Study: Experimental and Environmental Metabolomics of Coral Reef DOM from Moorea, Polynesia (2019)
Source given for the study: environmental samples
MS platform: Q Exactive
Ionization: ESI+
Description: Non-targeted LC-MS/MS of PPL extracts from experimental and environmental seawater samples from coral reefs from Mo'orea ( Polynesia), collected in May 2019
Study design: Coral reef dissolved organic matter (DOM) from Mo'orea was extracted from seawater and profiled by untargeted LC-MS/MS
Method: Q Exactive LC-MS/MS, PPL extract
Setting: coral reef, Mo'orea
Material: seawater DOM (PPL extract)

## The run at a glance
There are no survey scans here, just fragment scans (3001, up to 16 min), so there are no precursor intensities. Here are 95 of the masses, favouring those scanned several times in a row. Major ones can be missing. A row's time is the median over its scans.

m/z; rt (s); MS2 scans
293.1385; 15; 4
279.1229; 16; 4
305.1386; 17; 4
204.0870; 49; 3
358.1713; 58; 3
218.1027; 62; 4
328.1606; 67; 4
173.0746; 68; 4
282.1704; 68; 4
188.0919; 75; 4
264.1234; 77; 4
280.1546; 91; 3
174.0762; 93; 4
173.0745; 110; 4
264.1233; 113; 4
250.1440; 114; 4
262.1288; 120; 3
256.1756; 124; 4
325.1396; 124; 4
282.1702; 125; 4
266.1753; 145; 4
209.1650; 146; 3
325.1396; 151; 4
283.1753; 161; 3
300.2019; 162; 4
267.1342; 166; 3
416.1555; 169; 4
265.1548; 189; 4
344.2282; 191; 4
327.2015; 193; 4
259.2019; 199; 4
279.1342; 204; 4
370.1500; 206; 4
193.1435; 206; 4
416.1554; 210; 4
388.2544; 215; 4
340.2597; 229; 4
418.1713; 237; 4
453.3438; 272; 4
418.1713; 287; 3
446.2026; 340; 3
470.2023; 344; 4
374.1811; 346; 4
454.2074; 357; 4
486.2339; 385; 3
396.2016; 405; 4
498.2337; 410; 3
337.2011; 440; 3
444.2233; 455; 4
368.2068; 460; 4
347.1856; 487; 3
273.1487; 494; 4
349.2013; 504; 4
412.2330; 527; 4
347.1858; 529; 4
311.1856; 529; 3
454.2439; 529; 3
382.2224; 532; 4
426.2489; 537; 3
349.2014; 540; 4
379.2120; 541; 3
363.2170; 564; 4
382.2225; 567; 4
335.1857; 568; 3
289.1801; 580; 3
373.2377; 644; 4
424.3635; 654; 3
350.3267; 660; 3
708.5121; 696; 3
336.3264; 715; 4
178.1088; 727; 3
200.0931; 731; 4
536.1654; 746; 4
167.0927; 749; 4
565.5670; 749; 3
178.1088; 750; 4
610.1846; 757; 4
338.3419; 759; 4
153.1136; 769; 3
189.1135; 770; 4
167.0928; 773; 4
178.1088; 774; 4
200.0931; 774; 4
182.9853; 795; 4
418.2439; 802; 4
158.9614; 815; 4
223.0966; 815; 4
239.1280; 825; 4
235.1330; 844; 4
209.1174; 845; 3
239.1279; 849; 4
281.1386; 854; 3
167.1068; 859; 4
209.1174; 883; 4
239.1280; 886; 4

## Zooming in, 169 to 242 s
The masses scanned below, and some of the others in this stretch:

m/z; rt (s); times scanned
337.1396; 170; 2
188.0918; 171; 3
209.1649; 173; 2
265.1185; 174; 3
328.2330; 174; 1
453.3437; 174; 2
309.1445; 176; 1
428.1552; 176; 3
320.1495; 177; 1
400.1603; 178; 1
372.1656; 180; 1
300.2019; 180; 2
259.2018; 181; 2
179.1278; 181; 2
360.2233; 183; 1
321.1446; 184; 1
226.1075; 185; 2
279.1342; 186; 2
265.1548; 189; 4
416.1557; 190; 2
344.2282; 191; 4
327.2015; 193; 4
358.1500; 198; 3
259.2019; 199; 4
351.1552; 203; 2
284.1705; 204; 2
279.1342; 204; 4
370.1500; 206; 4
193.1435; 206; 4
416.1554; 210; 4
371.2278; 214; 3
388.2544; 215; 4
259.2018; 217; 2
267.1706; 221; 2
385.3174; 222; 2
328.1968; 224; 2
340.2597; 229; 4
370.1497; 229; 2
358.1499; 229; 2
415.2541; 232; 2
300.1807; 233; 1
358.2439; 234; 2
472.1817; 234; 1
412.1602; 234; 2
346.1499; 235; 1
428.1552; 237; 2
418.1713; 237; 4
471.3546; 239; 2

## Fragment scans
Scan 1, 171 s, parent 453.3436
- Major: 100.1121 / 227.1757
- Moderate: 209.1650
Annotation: The ion is C24H45N4O4+. Confidence 0.91.
Annotated peaks: 227.1757 = C12H23N2O2+; 209.1650 = C12H21N2O+; 100.1121 = C6H14N+

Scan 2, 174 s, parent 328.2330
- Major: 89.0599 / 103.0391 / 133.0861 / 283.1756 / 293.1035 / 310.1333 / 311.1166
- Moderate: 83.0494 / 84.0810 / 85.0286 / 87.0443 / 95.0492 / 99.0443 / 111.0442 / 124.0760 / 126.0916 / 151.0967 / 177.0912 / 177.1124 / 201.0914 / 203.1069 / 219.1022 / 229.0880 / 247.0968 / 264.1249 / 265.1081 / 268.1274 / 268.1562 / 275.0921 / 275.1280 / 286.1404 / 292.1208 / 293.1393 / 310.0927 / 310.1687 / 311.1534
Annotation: C14H34NO7+; most likely C14H30O7 as [M+NH4]+. No structure assigned. Confidence 0.94. Likely class: Organooxygen compounds.
Annotated peaks: 283.1756 = C12H27O7+ loss of C2H7N; 177.1124 = C8H17O4+; 177.0912 = C11H13O2+; 151.0967 = C6H15O4+ loss of C8H19NO3; 111.0442 = C6H7O2+; 103.0391 = C4H7O3+; 99.0443 = C5H7O2+; 95.0492 = C6H7O+; 89.0599 = C4H9O2+; 87.0443 = C4H7O2+; 85.0286 = C4H5O2+; 83.0494 = C5H7O+

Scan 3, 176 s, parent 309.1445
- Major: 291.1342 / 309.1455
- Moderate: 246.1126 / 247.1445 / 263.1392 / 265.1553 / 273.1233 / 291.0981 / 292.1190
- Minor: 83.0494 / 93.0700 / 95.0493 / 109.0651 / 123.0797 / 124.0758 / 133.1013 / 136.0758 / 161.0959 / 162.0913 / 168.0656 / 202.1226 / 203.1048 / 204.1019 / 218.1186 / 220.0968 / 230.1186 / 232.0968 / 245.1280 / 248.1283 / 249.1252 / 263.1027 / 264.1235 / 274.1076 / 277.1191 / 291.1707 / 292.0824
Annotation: The ion is C15H21N2O5+. Confidence 0.99.
Annotated peaks: 309.1455 = C15H21N2O5+ precursor; 292.1190 = C15H18NO5+ loss of NH3; 291.1342 = C15H19N2O4+ loss of H2O; 277.1191 = C14H17N2O4+ loss of CH4O; 274.1076 = C15H16NO4+ loss of H2O + NH3; 273.1233 = C15H17N2O3+ loss of 2 H2O; 265.1553 = C14H21N2O3+ loss of CO2; 264.1235 = C14H18NO4+ loss of CH3NO; 263.1392 = C14H19N2O3+ loss of CH2O2; 263.1027 = C13H15N2O4+ loss of C2H6O; 248.1283 = C14H18NO3+ loss of CH3NO2; 247.1445 = C14H19N2O2+ loss of CH2O3; 246.1126 = C14H16NO3+ loss of CH5NO2; 245.1280 = C14H17N2O2+ loss of CH2O2 + H2O; 232.0968 = C13H14NO3+ loss of C2H7NO2; 230.1186 = C14H16NO2+ loss of CH5NO3; 220.0968 = C12H14NO3+ loss of C3H7NO2; 218.1186 = C13H16NO2+ loss of C2H5NO3; 204.1019 = C12H14NO2+ loss of C3H7NO3; 202.1226 = C13H16NO+ loss of C2H5NO4; 168.0656 = C8H10NO3+ loss of C7H11NO2; 162.0913 = C10H12NO+ loss of C5H9NO4; 161.0959 = C11H13O+ loss of C4H8N2O4; 136.0758 = C8H10NO+ loss of C7H11NO4; 124.0758 = C7H10NO+ loss of C8H11NO4; 123.0797 = C8H11O+ loss of C7H10N2O4; 109.0651 = C7H9O+; 95.0493 = C6H7O+; 93.0700 = C7H9+; 83.0494 = C5H7O+

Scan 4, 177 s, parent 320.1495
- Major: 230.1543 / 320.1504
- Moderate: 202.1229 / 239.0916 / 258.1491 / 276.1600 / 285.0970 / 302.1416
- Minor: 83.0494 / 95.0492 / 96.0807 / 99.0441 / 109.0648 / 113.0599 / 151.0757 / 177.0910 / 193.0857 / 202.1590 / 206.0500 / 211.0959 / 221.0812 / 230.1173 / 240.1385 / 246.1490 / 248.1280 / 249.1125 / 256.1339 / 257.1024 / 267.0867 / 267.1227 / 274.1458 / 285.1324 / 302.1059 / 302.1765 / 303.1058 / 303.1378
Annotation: Ion formula probably C17H22NO5+. Confidence 0.80.
Annotated peaks: 320.1504 = C17H22NO5+ precursor; 276.1600 = C16H22NO3+ loss of CO2; 267.1227 = C14H19O5+ loss of C3H3N; 258.1491 = C16H20NO2+ loss of CH2O3; 256.1339 = C16H18NO2+ loss of CH2O2 + H2O; 249.1125 = C14H17O4+ loss of C3H5NO; 246.1490 = C15H20NO2+ loss of C2H2O3; 240.1385 = C16H18NO+ loss of CH4O4; 239.0916 = C12H15O5+ loss of C5H7N; 230.1543 = C15H20NO+ loss of C2H2O4; 221.0812 = C12H13O4+ loss of C5H9NO; 202.1590 = C14H20N+ loss of C3H2O5; 202.1229 = C13H16NO+ loss of C4H6O4; 193.0857 = C11H13O3+ loss of C6H9NO2; 113.0599 = C6H9O2+; 109.0648 = C7H9O+; 96.0807 = C6H10N+

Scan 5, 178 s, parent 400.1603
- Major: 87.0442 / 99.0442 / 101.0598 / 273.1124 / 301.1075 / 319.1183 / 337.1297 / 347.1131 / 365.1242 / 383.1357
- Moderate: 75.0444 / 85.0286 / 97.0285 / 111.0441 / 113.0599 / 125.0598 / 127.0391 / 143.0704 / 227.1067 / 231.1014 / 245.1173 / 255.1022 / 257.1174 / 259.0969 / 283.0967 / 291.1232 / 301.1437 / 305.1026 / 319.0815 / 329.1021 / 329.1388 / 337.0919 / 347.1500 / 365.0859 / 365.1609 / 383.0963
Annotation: The ion is C18H26NO9+. Confidence 1.00.
Annotated peaks: 365.1242 = C18H21O8+ loss of H2O + NH3; 347.1131 = C18H19O7+ loss of 2 H2O + NH3; 337.1297 = C17H21O7+ loss of CH5NO2; 337.0919 = C16H17O8+; 329.1021 = C18H17O6+; 319.1183 = C17H19O6+; 319.0815 = C16H15O7+; 305.1026 = C16H17O6+; 301.1075 = C17H17O5+; 291.1232 = C16H19O5+ loss of C2H7NO4; 283.0967 = C17H15O4+; 273.1124 = C16H17O4+; 259.0969 = C15H15O4+; 257.1174 = C16H17O3+; 255.1022 = C16H15O3+; 245.1173 = C15H17O3+ loss of C3H9NO6; 231.1014 = C14H15O3+ loss of C4H11NO6; 227.1067 = C15H15O2+; 143.0704 = C7H11O3+; 127.0391 = C6H7O3+; 125.0598 = C7H9O2+; 113.0599 = C6H9O2+; 111.0441 = C6H7O2+; 101.0598 = C5H9O2+; 99.0442 = C5H7O2+; 97.0285 = C5H5O2+; 87.0442 = C4H7O2+; 85.0286 = C4H5O2+; 75.0444 = C3H7O2+

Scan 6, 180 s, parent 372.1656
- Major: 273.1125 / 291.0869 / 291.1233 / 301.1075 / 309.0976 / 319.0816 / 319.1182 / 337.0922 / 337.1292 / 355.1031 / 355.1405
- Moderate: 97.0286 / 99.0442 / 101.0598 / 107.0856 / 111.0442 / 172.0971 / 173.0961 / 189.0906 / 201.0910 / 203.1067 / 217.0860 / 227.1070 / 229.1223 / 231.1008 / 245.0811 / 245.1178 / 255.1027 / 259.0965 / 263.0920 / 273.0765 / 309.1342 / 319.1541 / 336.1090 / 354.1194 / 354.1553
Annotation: The ion is C17H26NO8+. Confidence 1.00.
Annotated peaks: 354.1553 = C17H24NO7+ loss of H2O; 337.1292 = C17H21O7+ loss of H2O + NH3; 319.1182 = C17H19O6+ loss of 2 H2O + NH3; 309.1342 = C16H21O6+ loss of CH5NO2; 309.0976 = C15H17O7+; 301.1075 = C17H17O5+; 291.1233 = C16H19O5+; 291.0869 = C15H15O6+; 273.1125 = C16H17O4+; 273.0765 = C15H13O5+; 263.0920 = C14H15O5+; 259.0965 = C15H15O4+; 255.1027 = C16H15O3+; 245.1178 = C15H17O3+; 245.0811 = C14H13O4+; 229.1223 = C15H17O2+; 227.1070 = C15H15O2+; 203.1067 = C13H15O2+ loss of C4H11NO6; 201.0910 = C13H13O2+; 189.0906 = C12H13O2+ loss of C5H13NO6; 173.0961 = C12H13O+ loss of C5H13NO7; 172.0971 = C8H14NO3+; 111.0442 = C6H7O2+; 107.0856 = C8H11+; 101.0598 = C5H9O2+; 99.0442 = C5H7O2+; 97.0286 = C5H5O2+

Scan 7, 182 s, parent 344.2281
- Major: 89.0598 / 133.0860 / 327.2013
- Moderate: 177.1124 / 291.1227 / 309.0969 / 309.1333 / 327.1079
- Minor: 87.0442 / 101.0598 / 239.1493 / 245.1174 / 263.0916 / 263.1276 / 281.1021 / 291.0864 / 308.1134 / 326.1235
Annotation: [M+NH4]+ of C14H30O8: heptaethylene glycol, OCCOCCOCCOCCOCCOCCOCCO, or an isomer much like it. Confidence 0.90.
Annotated peaks: 327.2013 = C14H31O8+ loss of NH3; 177.1124 = C8H17O4+; 89.0598 = C4H9O2+
Candidates for C14H30O8 [M+NH4]+, with the chance of each: heptaethylene glycol, OCCOCCOCCOCCOCCOCCOCCO, p=0.15; none of these, p=0.85

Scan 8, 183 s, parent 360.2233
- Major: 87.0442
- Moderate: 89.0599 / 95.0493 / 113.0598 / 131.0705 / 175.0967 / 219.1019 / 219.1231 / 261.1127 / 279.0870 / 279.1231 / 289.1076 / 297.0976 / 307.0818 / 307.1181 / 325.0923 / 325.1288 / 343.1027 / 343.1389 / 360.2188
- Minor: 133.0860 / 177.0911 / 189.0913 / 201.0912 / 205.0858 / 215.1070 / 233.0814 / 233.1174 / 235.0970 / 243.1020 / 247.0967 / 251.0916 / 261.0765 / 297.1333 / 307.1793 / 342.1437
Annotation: The ion is C14H34NO9+. Another ion of the same compound would help confirm this. Confidence 0.91.
Annotated peaks: 175.0967 = C8H15O4+; 131.0705 = C6H11O3+; 113.0598 = C6H9O2+; 95.0493 = C6H7O+; 89.0599 = C4H9O2+; 87.0442 = C4H7O2+

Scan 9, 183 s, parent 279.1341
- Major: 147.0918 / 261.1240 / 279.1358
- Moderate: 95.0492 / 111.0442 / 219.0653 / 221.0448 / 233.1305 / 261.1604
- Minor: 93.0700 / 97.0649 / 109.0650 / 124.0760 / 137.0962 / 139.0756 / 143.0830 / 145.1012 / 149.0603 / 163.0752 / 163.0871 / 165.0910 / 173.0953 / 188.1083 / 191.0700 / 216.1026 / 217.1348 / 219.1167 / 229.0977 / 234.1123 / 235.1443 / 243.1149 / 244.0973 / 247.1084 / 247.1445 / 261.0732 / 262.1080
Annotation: C14H19N2O4+; most likely C14H18N2O4 as [M+H]+. No structure assigned. Confidence 0.79.
Annotated peaks: 279.1358 = C14H19N2O4+ precursor; 262.1080 = C14H16NO4+ loss of NH3; 261.1240 = C14H17N2O3+ loss of H2O; 247.1084 = C13H15N2O3+ loss of CH4O; 244.0973 = C14H14NO3+ loss of H2O + NH3; 235.1443 = C13H19N2O2+ loss of CO2; 234.1123 = C13H16NO3+ loss of CH3NO; 229.0977 = C13H13N2O2+; 219.0653 = C12H11O4+ loss of C2H8N2; 216.1026 = C13H14NO2+ loss of CH5NO2; 191.0700 = C11H11O3+ loss of C3H8N2O; 173.0953 = C12H13O+ loss of C2H6N2O3; 165.0910 = C10H13O2+ loss of C4H6N2O2; 163.0871 = C9H11N2O+ loss of C5H8O3; 163.0752 = C10H11O2+ loss of C4H8N2O2; 149.0603 = C9H9O2+ loss of C5H10N2O2; 147.0918 = C9H11N2+ loss of C5H8O4; 139.0756 = C8H11O2+ loss of C6H8N2O2; 137.0962 = C9H13O+ loss of C5H6N2O3; 124.0760 = C7H10NO+ loss of C7H9NO3; 111.0442 = C6H7O2+ loss of C8H12N2O2; 109.0650 = C7H9O+ loss of C7H10N2O3; 97.0649 = C6H9O+ loss of C8H10N2O3; 95.0492 = C6H7O+ loss of C8H12N2O3; 93.0700 = C7H9+ loss of C7H10N2O4
Candidates for C14H18N2O4 [M+H]+, with the chance of each: alpha-ribazole, Cc1cc2ncn(C3OC(CO)C(O)C3O)c2cc1C, p=0.40; none of these, p=0.60

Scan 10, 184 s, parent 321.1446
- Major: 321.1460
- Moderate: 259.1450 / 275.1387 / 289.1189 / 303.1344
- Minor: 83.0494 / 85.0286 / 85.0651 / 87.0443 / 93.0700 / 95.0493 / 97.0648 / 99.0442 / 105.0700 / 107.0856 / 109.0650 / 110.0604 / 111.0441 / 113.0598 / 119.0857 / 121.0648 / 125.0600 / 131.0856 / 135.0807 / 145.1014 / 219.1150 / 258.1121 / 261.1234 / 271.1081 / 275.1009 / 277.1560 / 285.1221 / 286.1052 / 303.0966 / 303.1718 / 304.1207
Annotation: The ion is C16H21N2O5+. Confidence 0.97.
Annotated peaks: 321.1460 = C16H21N2O5+ precursor; 303.1344 = C16H19N2O4+ loss of H2O; 289.1189 = C15H17N2O4+ loss of CH4O; 275.1387 = C15H19N2O3+ loss of CH2O2; 271.1081 = C15H15N2O3+; 261.1234 = C14H17N2O3+ loss of C2H4O2; 259.1450 = C15H19N2O2+ loss of CH2O3; 258.1121 = C15H16NO3+ loss of CH5NO2; 135.0807 = C9H11O+ loss of C7H10N2O4; 131.0856 = C10H11+ loss of C6H10N2O5; 125.0600 = C7H9O2+ loss of C9H12N2O3; 121.0648 = C8H9O+; 119.0857 = C9H11+; 113.0598 = C6H9O2+; 111.0441 = C6H7O2+; 110.0604 = C6H8NO+; 109.0650 = C7H9O+; 107.0856 = C8H11+; 105.0700 = C8H9+; 99.0442 = C5H7O2+; 97.0648 = C6H9O+; 95.0493 = C6H7O+; 93.0700 = C7H9+; 87.0443 = C4H7O2+; 85.0651 = C5H9O+; 85.0286 = C4H5O2+; 83.0494 = C5H7O+

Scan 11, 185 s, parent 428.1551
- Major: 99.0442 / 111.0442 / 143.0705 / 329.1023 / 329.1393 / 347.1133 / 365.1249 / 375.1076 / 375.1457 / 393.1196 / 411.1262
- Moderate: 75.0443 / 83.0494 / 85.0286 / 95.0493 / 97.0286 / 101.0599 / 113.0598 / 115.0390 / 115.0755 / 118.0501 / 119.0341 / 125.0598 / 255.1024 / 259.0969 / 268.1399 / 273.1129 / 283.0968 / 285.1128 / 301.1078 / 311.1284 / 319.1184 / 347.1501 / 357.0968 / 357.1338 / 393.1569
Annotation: C19H26NO10+; most likely C19H22O10 as [M+NH4]+. No structure assigned. Confidence 0.94.
Annotated peaks: 393.1196 = C19H21O9+ loss of H2O + NH3; 375.1076 = C19H19O8+ loss of 2 H2O + NH3; 357.0968 = C19H17O7+; 347.1133 = C18H19O7+; 329.1023 = C18H17O6+; 319.1184 = C17H19O6+ loss of C2H7NO4; 301.1078 = C17H17O5+; 285.1128 = C17H17O4+; 283.0968 = C17H15O4+; 273.1129 = C16H17O4+ loss of C3H9NO6; 259.0969 = C15H15O4+ loss of C4H11NO6; 255.1024 = C16H15O3+; 143.0705 = C7H11O3+; 125.0598 = C7H9O2+; 119.0341 = C4H7O4+; 115.0755 = C6H11O2+; 115.0390 = C5H7O3+; 113.0598 = C6H9O2+; 111.0442 = C6H7O2+; 101.0599 = C5H9O2+; 99.0442 = C5H7O2+; 97.0286 = C5H5O2+; 95.0493 = C6H7O+; 85.0286 = C4H5O2+; 83.0494 = C5H7O+; 75.0443 = C3H7O2+

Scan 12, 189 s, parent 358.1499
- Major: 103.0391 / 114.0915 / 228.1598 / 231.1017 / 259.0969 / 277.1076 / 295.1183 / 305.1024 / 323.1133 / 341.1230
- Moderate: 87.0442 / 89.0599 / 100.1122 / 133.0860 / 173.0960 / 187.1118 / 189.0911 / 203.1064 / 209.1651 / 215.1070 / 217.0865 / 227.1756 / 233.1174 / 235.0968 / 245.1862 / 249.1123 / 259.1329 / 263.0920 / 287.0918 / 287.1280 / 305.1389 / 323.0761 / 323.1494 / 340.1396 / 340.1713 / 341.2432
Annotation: The ion is C16H24NO8+. Confidence 1.00.
Annotated peaks: 341.1230 = C16H21O8+ loss of NH3; 340.1396 = C16H22NO7+ loss of H2O; 323.1133 = C16H19O7+ loss of H2O + NH3; 305.1024 = C16H17O6+ loss of 2 H2O + NH3; 295.1183 = C15H19O6+ loss of CH5NO2; 287.0918 = C16H15O5+; 277.1076 = C15H17O5+; 263.0920 = C14H15O5+; 259.0969 = C15H15O4+; 249.1123 = C14H17O4+ loss of C2H7NO4; 235.0968 = C13H15O4+ loss of C3H9NO4; 233.1174 = C14H17O3+ loss of C2H7NO5; 231.1017 = C14H15O3+; 228.1598 = C12H22NO3+ loss of C4H2O5; 217.0865 = C13H13O3+; 215.1070 = C14H15O2+; 203.1064 = C13H15O2+ loss of C3H9NO6; 189.0911 = C12H13O2+ loss of C4H11NO6; 187.1118 = C13H15O+ loss of C3H9NO7; 173.0960 = C12H13O+ loss of C4H11NO7; 103.0391 = C4H7O3+; 89.0599 = C4H9O2+; 87.0442 = C4H7O2+

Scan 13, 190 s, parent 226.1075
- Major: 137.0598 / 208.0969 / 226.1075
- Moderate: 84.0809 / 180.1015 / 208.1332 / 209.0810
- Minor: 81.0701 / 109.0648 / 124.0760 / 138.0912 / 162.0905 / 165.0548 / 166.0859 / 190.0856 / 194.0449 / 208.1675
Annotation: C11H16NO4+; most likely C11H15NO4 as [M+H]+. No structure assigned. Confidence 0.90.
Annotated peaks: 226.1075 = C11H16NO4+ precursor; 209.0810 = C11H13O4+ loss of NH3; 208.0969 = C11H14NO3+ loss of H2O; 180.1015 = C10H14NO2+ loss of CH2O2; 166.0859 = C9H12NO2+ loss of C2H4O2; 165.0548 = C9H9O3+ loss of C2H7NO; 138.0912 = C8H12NO+ loss of C3H4O3; 137.0598 = C8H9O2+ loss of C3H7NO2; 109.0648 = C7H9O+ loss of C4H7NO3; 84.0809 = C5H10N+ loss of C6H6O4; 81.0701 = C6H9+ loss of C5H7NO4

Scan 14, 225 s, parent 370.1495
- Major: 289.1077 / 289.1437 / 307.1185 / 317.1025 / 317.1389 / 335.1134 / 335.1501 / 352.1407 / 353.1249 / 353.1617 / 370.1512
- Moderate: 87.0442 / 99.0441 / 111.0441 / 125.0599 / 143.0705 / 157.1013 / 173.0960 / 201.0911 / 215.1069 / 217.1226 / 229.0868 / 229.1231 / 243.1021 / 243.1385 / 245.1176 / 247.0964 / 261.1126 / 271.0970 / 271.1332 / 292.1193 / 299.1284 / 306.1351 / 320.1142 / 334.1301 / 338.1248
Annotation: The ion is C17H24NO8+. Confidence 0.99.
Annotated peaks: 370.1512 = C17H24NO8+ precursor; 352.1407 = C17H22NO7+ loss of H2O; 338.1248 = C16H20NO7+ loss of CH4O; 335.1134 = C17H19O7+ loss of H2O + NH3; 320.1142 = C16H18NO6+; 317.1025 = C17H17O6+ loss of 2 H2O + NH3; 307.1185 = C16H19O6+ loss of CH5NO2; 289.1077 = C16H17O5+; 271.0970 = C16H15O4+; 261.1126 = C15H17O4+ loss of C2H7NO4; 247.0964 = C14H15O4+ loss of C3H9NO4; 245.1176 = C15H17O3+ loss of C2H7NO5; 243.1385 = C16H19O2+ loss of CH5NO6; 243.1021 = C15H15O3+; 229.1231 = C15H17O2+ loss of C2H7NO6; 229.0868 = C14H13O3+; 217.1226 = C14H17O2+ loss of C3H7NO6; 215.1069 = C14H15O2+ loss of C3H9NO6; 201.0911 = C13H13O2+ loss of C4H11NO6; 173.0960 = C12H13O+ loss of C5H11NO7; 157.1013 = C12H13+; 143.0705 = C7H11O3+; 125.0599 = C7H9O2+; 111.0441 = C6H7O2+; 99.0441 = C5H7O2+; 87.0442 = C4H7O2+

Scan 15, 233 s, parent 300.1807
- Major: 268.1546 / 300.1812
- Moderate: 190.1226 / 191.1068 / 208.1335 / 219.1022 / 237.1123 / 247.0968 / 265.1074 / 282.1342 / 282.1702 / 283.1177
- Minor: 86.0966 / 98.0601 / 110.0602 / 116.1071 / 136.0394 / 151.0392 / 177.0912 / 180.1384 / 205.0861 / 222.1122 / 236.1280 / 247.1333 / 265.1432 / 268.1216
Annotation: The ion is C15H26NO5+. Confidence 1.00.
Annotated peaks: 300.1812 = C15H26NO5+ precursor; 282.1702 = C15H24NO4+ loss of H2O; 268.1546 = C14H22NO4+ loss of CH4O; 237.1123 = C13H17O4+; 236.1280 = C13H18NO3+; 219.1022 = C13H15O3+; 208.1335 = C12H18NO2+ loss of C3H8O3; 191.1068 = C12H15O2+; 190.1226 = C12H16NO+; 180.1384 = C11H18NO+ loss of C4H8O4; 151.0392 = C8H7O3+; 136.0394 = C7H6NO2+; 116.1071 = C6H14NO+ loss of C9H12O4; 86.0966 = C5H12N+

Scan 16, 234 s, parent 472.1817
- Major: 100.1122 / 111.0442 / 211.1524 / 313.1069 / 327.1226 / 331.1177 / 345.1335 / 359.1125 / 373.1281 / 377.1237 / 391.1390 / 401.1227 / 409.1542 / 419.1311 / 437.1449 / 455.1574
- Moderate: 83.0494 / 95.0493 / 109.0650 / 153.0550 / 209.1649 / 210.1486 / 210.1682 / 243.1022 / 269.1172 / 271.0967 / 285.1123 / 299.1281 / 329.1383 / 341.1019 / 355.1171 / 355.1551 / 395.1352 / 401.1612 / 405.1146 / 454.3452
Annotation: The ion is C21H30NO11+. Confidence 0.99.
Annotated peaks: 437.1449 = C21H25O10+ loss of H2O + NH3; 401.1227 = C21H21O8+; 395.1352 = C19H23O9+ loss of C2H7NO2; 391.1390 = C20H23O8+; 377.1237 = C19H21O8+; 373.1281 = C20H21O7+; 359.1125 = C19H19O7+; 355.1171 = C20H19O6+; 345.1335 = C19H21O6+; 341.1019 = C19H17O6+; 331.1177 = C18H19O6+; 329.1383 = C19H21O5+; 327.1226 = C19H19O5+; 313.1069 = C18H17O5+; 299.1281 = C18H19O4+; 243.1022 = C15H15O3+; 210.1486 = C12H20NO2+; 153.0550 = C8H9O3+; 111.0442 = C6H7O2+; 109.0650 = C7H9O+; 95.0493 = C6H7O+; 83.0494 = C5H7O+

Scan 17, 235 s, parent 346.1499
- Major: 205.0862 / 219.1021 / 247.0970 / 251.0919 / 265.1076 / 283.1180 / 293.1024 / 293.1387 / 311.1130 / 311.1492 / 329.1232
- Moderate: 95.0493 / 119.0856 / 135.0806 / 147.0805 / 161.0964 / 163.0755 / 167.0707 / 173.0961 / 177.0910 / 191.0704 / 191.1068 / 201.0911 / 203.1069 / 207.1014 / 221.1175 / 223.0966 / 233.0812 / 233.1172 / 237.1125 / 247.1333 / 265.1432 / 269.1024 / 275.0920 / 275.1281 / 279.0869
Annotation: C15H24NO8+; most likely C15H20O8 as [M+NH4]+. No structure assigned. Confidence 0.98.
Annotated peaks: 329.1232 = C15H21O8+ loss of NH3; 311.1130 = C15H19O7+ loss of H2O + NH3; 293.1024 = C15H17O6+ loss of 2 H2O + NH3; 283.1180 = C14H19O6+ loss of CH5NO2; 279.0869 = C14H15O6+; 275.0920 = C15H15O5+; 269.1024 = C13H17O6+ loss of C2H7NO2; 265.1076 = C14H17O5+; 251.0919 = C13H15O5+; 247.0970 = C14H15O4+; 237.1125 = C13H17O4+ loss of C2H7NO4; 233.1172 = C14H17O3+; 233.0812 = C13H13O4+; 223.0966 = C12H15O4+ loss of C3H9NO4; 221.1175 = C13H17O3+ loss of C2H7NO5; 219.1021 = C13H15O3+; 207.1014 = C12H15O3+ loss of C3H9NO5; 205.0862 = C12H13O3+; 203.1069 = C13H15O2+; 201.0911 = C13H13O2+; 191.1068 = C12H15O2+ loss of C3H9NO6; 177.0910 = C11H13O2+ loss of C4H11NO6; 173.0961 = C12H13O+; 167.0707 = C9H11O3+ loss of C6H13NO5; 163.0755 = C10H11O2+ loss of C5H13NO6; 161.0964 = C11H13O+ loss of C4H11NO7; 147.0805 = C10H11O+ loss of C5H13NO7; 135.0806 = C9H11O+; 119.0856 = C9H11+; 95.0493 = C6H7O+

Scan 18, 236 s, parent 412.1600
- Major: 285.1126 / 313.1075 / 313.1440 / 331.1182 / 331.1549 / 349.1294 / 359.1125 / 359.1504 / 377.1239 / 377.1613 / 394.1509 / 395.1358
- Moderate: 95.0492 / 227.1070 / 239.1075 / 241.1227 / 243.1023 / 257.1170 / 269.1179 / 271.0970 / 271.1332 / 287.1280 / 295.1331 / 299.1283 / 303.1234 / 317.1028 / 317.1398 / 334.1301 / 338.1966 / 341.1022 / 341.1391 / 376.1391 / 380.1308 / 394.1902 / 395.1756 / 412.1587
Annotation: The ion is C19H26NO9+. Confidence 0.99.
Annotated peaks: 412.1587 = C19H26NO9+ precursor; 394.1509 = C19H24NO8+ loss of H2O; 377.1239 = C19H21O8+ loss of H2O + NH3; 376.1391 = C19H22NO7+ loss of 2 H2O; 359.1125 = C19H19O7+ loss of 2 H2O + NH3; 349.1294 = C18H21O7+ loss of CH5NO2; 341.1022 = C19H17O6+; 331.1182 = C18H19O6+; 317.1398 = C18H21O5+ loss of CH5NO4; 317.1028 = C17H17O6+; 313.1075 = C18H17O5+; 303.1234 = C17H19O5+ loss of C2H7NO4; 299.1283 = C18H19O4+; 287.1280 = C17H19O4+ loss of C2H7NO5; 285.1126 = C17H17O4+; 271.1332 = C17H19O3+ loss of C2H7NO6; 271.0970 = C16H15O4+; 269.1179 = C17H17O3+; 257.1170 = C16H17O3+ loss of C3H9NO6; 243.1023 = C15H15O3+ loss of C4H11NO6; 241.1227 = C16H17O2+ loss of C3H9NO7; 239.1075 = C16H15O2+; 227.1070 = C15H15O2+ loss of C4H11NO7; 95.0492 = C6H7O+

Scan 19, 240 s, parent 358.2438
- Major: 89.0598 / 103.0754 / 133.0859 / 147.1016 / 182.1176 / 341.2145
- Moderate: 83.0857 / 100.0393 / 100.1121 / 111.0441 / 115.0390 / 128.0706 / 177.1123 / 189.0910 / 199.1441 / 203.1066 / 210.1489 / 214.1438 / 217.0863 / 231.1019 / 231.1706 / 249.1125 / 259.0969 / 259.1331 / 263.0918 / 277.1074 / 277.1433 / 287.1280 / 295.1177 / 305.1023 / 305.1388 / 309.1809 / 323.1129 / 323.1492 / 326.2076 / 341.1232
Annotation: The ion is C15H36NO8+. Confidence 1.00.
Annotated peaks: 210.1489 = C12H20NO2+; 189.0910 = C12H13O2+; 182.1176 = C10H16NO2+; 177.1123 = C8H17O4+; 147.1016 = C7H15O3+; 115.0390 = C5H7O3+; 111.0441 = C6H7O2+; 103.0754 = C5H11O2+; 89.0598 = C4H9O2+; 83.0857 = C6H11+

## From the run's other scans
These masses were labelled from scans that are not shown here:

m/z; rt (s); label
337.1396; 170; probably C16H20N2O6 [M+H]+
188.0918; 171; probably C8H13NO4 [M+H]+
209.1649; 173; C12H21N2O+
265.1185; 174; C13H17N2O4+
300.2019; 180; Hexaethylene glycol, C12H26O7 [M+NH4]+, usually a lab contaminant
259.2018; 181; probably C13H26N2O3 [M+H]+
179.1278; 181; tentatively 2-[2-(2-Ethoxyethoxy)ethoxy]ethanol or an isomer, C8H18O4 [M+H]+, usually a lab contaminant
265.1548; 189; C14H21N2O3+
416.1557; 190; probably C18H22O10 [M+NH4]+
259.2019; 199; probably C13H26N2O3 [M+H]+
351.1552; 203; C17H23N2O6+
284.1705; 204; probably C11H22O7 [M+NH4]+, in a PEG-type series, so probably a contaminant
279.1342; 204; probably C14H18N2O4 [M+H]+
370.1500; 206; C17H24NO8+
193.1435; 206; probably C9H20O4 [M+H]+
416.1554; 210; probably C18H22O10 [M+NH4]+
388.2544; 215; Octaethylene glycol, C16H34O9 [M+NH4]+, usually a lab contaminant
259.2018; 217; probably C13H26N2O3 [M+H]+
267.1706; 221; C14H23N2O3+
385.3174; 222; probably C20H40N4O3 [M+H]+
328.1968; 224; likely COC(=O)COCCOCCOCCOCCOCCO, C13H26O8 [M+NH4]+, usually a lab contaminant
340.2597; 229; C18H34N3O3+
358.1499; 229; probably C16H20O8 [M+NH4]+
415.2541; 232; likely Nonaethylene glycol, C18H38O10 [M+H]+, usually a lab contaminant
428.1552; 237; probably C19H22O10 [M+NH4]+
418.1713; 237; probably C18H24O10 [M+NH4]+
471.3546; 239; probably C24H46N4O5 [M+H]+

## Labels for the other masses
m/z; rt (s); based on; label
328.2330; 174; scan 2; probably C14H30O7 [M+NH4]+
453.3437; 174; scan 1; C24H45N4O4+
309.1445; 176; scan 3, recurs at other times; C15H21N2O5+ (perhaps background, or a peak's tail)
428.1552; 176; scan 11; probably C19H22O10 [M+NH4]+
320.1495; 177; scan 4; tentatively C17H22NO5+
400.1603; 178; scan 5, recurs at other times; C18H26NO9+ (perhaps background, or a peak's tail)
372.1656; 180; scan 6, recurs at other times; C17H26NO8+ (perhaps background, or a peak's tail)
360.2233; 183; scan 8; probably C14H34NO9+
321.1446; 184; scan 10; C16H21N2O5+
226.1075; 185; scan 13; probably C11H15NO4 [M+H]+
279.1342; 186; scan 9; probably C14H18N2O4 [M+H]+
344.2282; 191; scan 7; heptaethylene glycol or an isomer, C14H30O8 [M+NH4]+, usually a lab contaminant
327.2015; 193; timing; probably [M+H]+ of the molecule that gives 344.2282 (heptaethylene glycol or an isomer), usually a lab contaminant
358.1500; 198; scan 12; C16H24NO8+
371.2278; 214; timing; probably [M+H]+ of the molecule that gives 388.2544 (Octaethylene glycol), usually a lab contaminant
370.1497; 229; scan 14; C17H24NO8+
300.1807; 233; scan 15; C15H26NO5+
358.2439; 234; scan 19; C15H36NO8+
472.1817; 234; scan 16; C21H30NO11+
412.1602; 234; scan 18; C19H26NO9+
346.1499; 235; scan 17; probably C15H20O8 [M+NH4]+

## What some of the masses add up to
- At 191 s, 2 masses probably come from one molecule, heptaethylene glycol or an isomer (C14H30O8), usually a lab contaminant: 344.2282 [M+NH4]+ and 327.2015 [M+H]+.
- At 215 s, 2 masses probably come from one molecule, Octaethylene glycol (C16H34O9), usually a lab contaminant: 388.2544 [M+NH4]+ and 371.2278 [M+H]+.